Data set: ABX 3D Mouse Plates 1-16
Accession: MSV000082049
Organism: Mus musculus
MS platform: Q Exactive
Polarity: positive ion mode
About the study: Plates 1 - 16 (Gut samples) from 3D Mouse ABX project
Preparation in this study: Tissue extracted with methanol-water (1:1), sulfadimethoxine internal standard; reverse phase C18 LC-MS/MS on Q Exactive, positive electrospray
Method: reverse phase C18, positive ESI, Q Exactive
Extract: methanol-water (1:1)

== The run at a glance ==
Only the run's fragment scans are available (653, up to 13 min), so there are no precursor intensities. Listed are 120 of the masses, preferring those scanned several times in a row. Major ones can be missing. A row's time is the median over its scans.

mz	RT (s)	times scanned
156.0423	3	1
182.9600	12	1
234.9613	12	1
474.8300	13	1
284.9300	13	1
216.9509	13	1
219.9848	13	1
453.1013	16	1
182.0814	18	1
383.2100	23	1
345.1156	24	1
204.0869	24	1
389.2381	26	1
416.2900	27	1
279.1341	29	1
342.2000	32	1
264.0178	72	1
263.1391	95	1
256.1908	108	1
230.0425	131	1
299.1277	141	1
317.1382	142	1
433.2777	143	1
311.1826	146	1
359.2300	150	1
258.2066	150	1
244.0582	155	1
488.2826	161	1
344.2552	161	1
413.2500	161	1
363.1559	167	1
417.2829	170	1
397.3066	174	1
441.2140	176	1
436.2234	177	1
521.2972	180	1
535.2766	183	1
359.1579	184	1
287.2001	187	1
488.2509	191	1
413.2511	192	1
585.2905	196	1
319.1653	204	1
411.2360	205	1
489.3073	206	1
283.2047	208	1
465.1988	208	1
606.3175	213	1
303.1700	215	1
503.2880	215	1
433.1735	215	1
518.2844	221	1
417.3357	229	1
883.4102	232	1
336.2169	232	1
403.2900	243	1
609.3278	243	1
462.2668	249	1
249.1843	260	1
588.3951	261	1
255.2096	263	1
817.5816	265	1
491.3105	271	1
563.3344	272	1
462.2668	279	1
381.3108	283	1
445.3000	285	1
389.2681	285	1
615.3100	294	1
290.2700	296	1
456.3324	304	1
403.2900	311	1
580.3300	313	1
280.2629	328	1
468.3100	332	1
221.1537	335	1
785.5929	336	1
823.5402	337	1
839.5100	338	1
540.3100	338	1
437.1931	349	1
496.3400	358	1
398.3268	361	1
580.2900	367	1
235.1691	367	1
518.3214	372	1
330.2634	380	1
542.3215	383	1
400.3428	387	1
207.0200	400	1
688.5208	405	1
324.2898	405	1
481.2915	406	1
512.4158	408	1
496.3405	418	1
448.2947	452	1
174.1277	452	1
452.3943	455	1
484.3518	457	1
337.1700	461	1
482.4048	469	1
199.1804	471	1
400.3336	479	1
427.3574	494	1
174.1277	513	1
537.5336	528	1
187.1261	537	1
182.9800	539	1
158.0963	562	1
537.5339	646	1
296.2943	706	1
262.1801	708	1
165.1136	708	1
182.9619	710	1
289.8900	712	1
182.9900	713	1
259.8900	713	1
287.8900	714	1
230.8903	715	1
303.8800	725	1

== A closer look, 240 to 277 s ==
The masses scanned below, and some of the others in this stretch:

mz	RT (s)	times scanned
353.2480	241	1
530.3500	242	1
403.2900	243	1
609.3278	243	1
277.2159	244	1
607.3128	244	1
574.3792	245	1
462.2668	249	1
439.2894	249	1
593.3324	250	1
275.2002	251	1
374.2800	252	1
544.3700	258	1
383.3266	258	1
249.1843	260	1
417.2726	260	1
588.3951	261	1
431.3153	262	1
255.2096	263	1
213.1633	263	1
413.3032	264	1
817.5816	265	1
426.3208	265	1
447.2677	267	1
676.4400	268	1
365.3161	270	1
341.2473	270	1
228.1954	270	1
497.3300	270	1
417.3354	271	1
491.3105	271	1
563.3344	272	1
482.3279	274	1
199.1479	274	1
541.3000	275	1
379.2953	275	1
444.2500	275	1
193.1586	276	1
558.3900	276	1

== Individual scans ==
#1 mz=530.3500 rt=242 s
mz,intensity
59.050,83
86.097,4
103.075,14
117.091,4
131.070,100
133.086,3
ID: Candidate ion formulas, none certain: C28H52NO6S+, score 0.74. The first would be C28H51NO6S as [M+H]+. Assuming C28H52NO6S+: assigned product ions: 131.070 C6H11O3+, 117.091 C6H13O2+, 103.075 C5H11O2+, 59.050 C3H7O+.

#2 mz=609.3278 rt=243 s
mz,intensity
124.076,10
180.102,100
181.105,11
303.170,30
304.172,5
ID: Tentative composition C33H45N4O7+. Class: Tetrapyrroles and derivatives.
Peaks: 303.170 = C17H23N2O3+ | 180.102 = C10H14NO2+ | 124.076 = C7H10NO+

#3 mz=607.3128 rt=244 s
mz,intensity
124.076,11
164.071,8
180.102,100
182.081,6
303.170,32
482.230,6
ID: Likely formula C33H42N4O7 ([M+H]+, ion C33H43N4O7+). Class: Tetrapyrroles and derivatives.
Peaks: 482.230 = C26H32N3O6+ | 303.170 = C17H23N2O3+ | 182.081 = C9H12NO3+ | 180.102 = C10H14NO2+ | 164.071 = C9H10NO2+ | 124.076 = C7H10NO+

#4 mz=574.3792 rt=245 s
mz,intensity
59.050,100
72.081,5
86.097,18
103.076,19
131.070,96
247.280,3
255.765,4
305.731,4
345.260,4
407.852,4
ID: Likely formula C26H52O12 ([M+NH4]+, ion C26H56NO12+).
Ranked candidates: COCCOCCOCCOCCOCCOCCOCCOCCOCCOCCC(=O)OC(C)(C)C as [M+NH4]+ (11%) | COCCOCCOCCOCCOCCOCCNCCOCCOCCOCCOCCOCCOC as [M+H]+ (5%) | CCCCOCCOCCOCCOCCOCCOCCOCCOCCOCCOCCC(=O)OC as [M+NH4]+ (5%) | other (79%)
Peaks: 131.070 = C6H11O3+ | 103.076 = C5H11O2+ | 59.050 = C3H7O+

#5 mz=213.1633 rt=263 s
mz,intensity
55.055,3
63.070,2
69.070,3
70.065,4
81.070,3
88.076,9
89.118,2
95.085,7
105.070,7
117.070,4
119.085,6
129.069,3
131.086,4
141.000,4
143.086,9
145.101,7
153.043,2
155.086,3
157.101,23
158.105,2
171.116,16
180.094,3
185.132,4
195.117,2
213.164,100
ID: Losses from the precursor: C2H4 to 185.132, C3H6 to 171.116, C4H8 to 157.101, C5H8 to 145.101. By mass alone: 171.116 C13H15+, 157.101 C12H13+, 155.086 C12H11+, 145.101 C11H13+, 143.086 C11H11+, 131.086 C10H11+, 129.069 C10H9+, 119.085 C9H11+, 117.070 C9H9+, 105.070 C8H9+, 95.085 C7H11+, 81.070 C6H9+, 69.070 C5H9+, 55.055 C4H7+.

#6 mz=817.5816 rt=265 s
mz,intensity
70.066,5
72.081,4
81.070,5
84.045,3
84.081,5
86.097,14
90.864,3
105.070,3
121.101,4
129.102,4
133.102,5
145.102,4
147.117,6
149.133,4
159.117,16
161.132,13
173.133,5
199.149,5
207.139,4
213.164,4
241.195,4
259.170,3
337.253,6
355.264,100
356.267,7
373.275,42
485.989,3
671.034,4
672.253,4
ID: By mass alone: 161.132 C12H17+, 159.117 C12H15+, 147.117 C11H15+, 133.102 C10H13+, 86.097 C5H12N+, 81.070 C6H9+.

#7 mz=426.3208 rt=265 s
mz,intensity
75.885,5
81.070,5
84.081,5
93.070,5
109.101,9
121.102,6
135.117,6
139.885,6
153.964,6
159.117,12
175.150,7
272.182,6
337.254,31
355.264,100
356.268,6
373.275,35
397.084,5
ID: Tentatively cholic acid, CC(CCC(=O)O)C1CCC2C3C(O)CC4CC(O)CCC4(C)C3CC(O)C12C (C24H40O5, [M+NH4]+). Class: Steroids and steroid derivatives.
Ranked candidates for C24H40O5 [M+NH4]+: cholic acid, CC(CCC(=O)O)C1CCC2C3C(O)CC4CC(O)CCC4(C)C3CC(O)C12C (61%) | avicholic acid, CC(CCC(=O)O)C1C(O)CC2C3C(O)CC4CC(O)CCC4(C)C3CCC21C (4%) | other (35%)
Peaks: 373.275 = C24H37O3+ | 355.264 = C24H35O2+ | 337.254 = C24H33O+ | 159.117 = C12H15+ | 135.117 = C10H15+ | 121.102 = C9H13+ | 109.101 = C8H13+ | 93.070 = C7H9+ | 81.070 = C6H9+

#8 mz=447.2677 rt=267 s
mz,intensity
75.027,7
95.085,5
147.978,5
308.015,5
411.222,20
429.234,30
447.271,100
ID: Candidate ion formulas, none certain: C25H39N2O3S+, score 0.13. By mass alone: 95.085 C7H11+.

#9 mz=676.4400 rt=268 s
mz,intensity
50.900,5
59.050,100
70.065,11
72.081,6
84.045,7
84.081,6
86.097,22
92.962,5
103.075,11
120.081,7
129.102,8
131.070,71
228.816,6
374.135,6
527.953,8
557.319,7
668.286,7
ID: Candidate ion formulas, none certain: C38H62NO9+, score 0.24. By mass alone: 131.070 C6H11O3+, 129.102 C6H13N2O+, 120.081 C8H10N+, 103.075 C5H11O2+, 86.097 C5H12N+, 84.081 C5H10N+, 84.045 C4H6NO+, 72.081 C4H10N+, 70.065 C4H8N+, 59.050 C3H7O+. Often a marker: 86.097 (leucine or isoleucine immonium); isomers are possible.

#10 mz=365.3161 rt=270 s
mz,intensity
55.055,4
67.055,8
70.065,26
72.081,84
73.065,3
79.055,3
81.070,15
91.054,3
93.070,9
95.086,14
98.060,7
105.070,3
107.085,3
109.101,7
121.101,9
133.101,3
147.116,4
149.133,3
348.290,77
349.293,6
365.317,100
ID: Tentatively the lipid FA 18:3;O amide of putrescine (C22H40N2O2, [M+H]+).
Peaks: 365.317 = precursor | 348.290 = C22H38NO2+ | 147.116 = C11H15+ | 121.101 = C9H13+ | 109.101 = C8H13+ | 98.060 = C5H8NO+ | 95.086 = C7H11+ | 93.070 = C7H9+ | 81.070 = C6H9+ | 72.081 = C4H10N+ | 70.065 = C4H8N+ | 67.055 = C5H7+ | 55.055 = C4H7+

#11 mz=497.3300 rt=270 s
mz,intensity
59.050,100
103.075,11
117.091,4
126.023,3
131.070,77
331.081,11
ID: Likely formula C24H48O10 ([M+H]+, ion C24H49O10+).
Ranked candidates for C24H48O10 [M+H]+: CC(O)COC(C)COC(C)COC(C)COC(C)COC(C)COC(C)COC(C)C(=O)O (in silico) (18%) | CC(O)COC(C)COC(C)COC(C)C(=O)OC(C)COC(C)COC(C)COC(C)CO (5%) | CC(O)COC(C)COC(C)COC(C)COC(C)COC(C)COC(C)COCCC(=O)O (4%) | other (73%)
Peaks: 131.070 = C6H11O3+ | 117.091 = C6H13O2+ | 103.075 = C5H11O2+ | 59.050 = C3H7O+

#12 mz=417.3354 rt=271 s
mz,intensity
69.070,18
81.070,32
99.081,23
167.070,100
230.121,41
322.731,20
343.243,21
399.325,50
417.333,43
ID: Tentative composition C27H45O3+.
Ranked candidates for C27H44O3 [M+H]+: CC(C)CC(O)C(O)C(C)C1CCC2C3CC(=O)C4CC=CCC4(C)C3CCC12C (9%) | DHCEO, CC(C)CCCC(C)C1CCC2C3=CC(=O)C4(O)CC(O)CCC4(C)C3CCC21C (6%) | CC(C)CC(O)C(O)C(C)C1CCC2C3CC(=O)C45CC4CCC5(C)C3CCC12C (4%) | other (81%)
Peaks: 417.333 = precursor | 399.325 = C27H43O2+ | 167.070 = C9H11O3+ | 99.081 = C6H11O+ | 81.070 = C6H9+ | 69.070 = C5H9+

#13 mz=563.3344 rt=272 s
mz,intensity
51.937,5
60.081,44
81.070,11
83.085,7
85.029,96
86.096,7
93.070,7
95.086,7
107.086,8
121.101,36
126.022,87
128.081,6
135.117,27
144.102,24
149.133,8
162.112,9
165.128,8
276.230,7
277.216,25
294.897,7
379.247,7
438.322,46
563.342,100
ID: By mass alone: 165.128 C11H17O+, 149.133 C11H17+, 144.102 C7H14NO2+, 135.117 C10H15+, 121.101 C9H13+, 107.086 C8H11+, 95.086 C7H11+, 93.070 C7H9+, 86.096 C5H12N+, 85.029 C4H5O2+, 83.085 C6H11+, 81.070 C6H9+, 60.081 C3H10N+. Often a marker: 85.029 (the acylcarnitine marker); isomers are possible.

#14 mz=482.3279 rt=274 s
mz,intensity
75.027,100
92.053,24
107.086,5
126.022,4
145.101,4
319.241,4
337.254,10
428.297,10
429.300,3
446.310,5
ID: [M+H]+ of C27H47NO4S; a weak lead is CSCCNC(=O)CCC(C)C1CCC2C3C(O)C(O)C4CC(O)CCC4(C)C3CCC12C or something close to it. Class: Steroids and steroid derivatives.
Ranked candidates for C27H47NO4S [M+H]+: CSCCNC(=O)CCC(C)C1CCC2C3C(O)C(O)C4CC(O)CCC4(C)C3CCC12C (41%) | CSCCNC(=O)CCC(C)C1CCC2C3C(O)CC4CC(O)CCC4(C)C3CC(O)C12C (23%) | other (36%)
Peaks: 446.310 = C27H44NO2S+ | 428.297 = C27H42NOS+ | 337.254 = C24H33O+ | 145.101 = C11H13+ | 107.086 = C8H11+ | 92.053 = C3H10NS+ | 75.027 = C3H7S+

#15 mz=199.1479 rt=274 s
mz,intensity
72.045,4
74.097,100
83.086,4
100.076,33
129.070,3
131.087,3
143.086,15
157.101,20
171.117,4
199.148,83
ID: Tentative composition C15H19+.

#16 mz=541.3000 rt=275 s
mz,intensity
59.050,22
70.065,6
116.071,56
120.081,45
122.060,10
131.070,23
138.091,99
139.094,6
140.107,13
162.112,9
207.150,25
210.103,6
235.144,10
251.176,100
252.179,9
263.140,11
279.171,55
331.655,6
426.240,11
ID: Likely formula C29H40N4O6 ([M+H]+, ion C29H41N4O6+).
Peaks: 426.240 = C24H32N3O4+ | 279.171 = C15H23N2O3+ | 263.140 = C14H19N2O3+ | 251.176 = C14H23N2O2+ | 235.144 = C13H19N2O2+ | 210.103 = C13H12N3+ | 207.150 = C12H19N2O+ | 162.112 = C7H16NO3+ | 140.107 = C8H14NO+ | 138.091 = C8H12NO+ | 131.070 = C6H11O3+ | 122.060 = C7H8NO+ | 120.081 = C8H10N+ | 116.071 = C5H10NO2+ | 70.065 = C4H8N+ | 59.050 = C3H7O+

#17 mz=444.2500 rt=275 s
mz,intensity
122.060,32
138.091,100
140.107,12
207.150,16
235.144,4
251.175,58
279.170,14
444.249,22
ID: Candidate ion formulas, none certain: C24H34N3O5+, score 0.17. By mass alone: 140.107 C8H14NO+, 138.091 C8H12NO+, 122.060 C7H8NO+.

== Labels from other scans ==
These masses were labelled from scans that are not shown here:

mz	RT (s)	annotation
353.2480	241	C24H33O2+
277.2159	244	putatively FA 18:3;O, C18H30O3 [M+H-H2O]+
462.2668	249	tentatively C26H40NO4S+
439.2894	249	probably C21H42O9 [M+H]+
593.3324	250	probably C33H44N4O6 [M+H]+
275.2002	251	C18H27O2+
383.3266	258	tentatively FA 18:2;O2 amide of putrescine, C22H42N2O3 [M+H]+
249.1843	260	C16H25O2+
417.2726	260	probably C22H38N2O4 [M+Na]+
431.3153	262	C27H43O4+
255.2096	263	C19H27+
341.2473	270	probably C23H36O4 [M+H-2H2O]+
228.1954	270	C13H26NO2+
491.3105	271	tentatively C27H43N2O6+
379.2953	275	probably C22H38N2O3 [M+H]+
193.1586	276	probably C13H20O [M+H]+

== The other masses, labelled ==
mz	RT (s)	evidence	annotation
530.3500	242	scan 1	not assigned
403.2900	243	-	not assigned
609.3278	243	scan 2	tentatively C33H45N4O7+
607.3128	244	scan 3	probably C33H42N4O7 [M+H]+
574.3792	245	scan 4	probably C26H52O12 [M+NH4]+
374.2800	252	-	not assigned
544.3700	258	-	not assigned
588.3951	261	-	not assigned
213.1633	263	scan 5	not assigned
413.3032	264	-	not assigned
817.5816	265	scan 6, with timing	probably [2M+H]+ of the molecule that gives 426.3208 (tentatively cholic acid)
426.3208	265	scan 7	tentatively cholic acid, C24H40O5 [M+NH4]+
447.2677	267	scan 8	not assigned
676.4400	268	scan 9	not assigned
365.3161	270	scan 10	tentatively FA 18:3;O amide of putrescine, C22H40N2O2 [M+H]+
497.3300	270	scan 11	probably C24H48O10 [M+H]+
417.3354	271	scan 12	tentatively C27H45O3+
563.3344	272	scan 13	not assigned
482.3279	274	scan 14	tentatively CSCCNC(=O)CCC(C)C1CCC2C3C(O)C(O)C4CC(O)CCC4(C)C3CCC12C or an isomer, C27H47NO4S [M+H]+
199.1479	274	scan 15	tentatively C15H19+
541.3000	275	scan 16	probably C29H40N4O6 [M+H]+
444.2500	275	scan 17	not assigned
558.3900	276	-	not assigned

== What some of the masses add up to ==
- At 265 s, 2 masses probably come from one molecule, tentatively cholic acid (C24H40O5): 426.3208 [M+NH4]+ and 817.5816 [2M+H]+.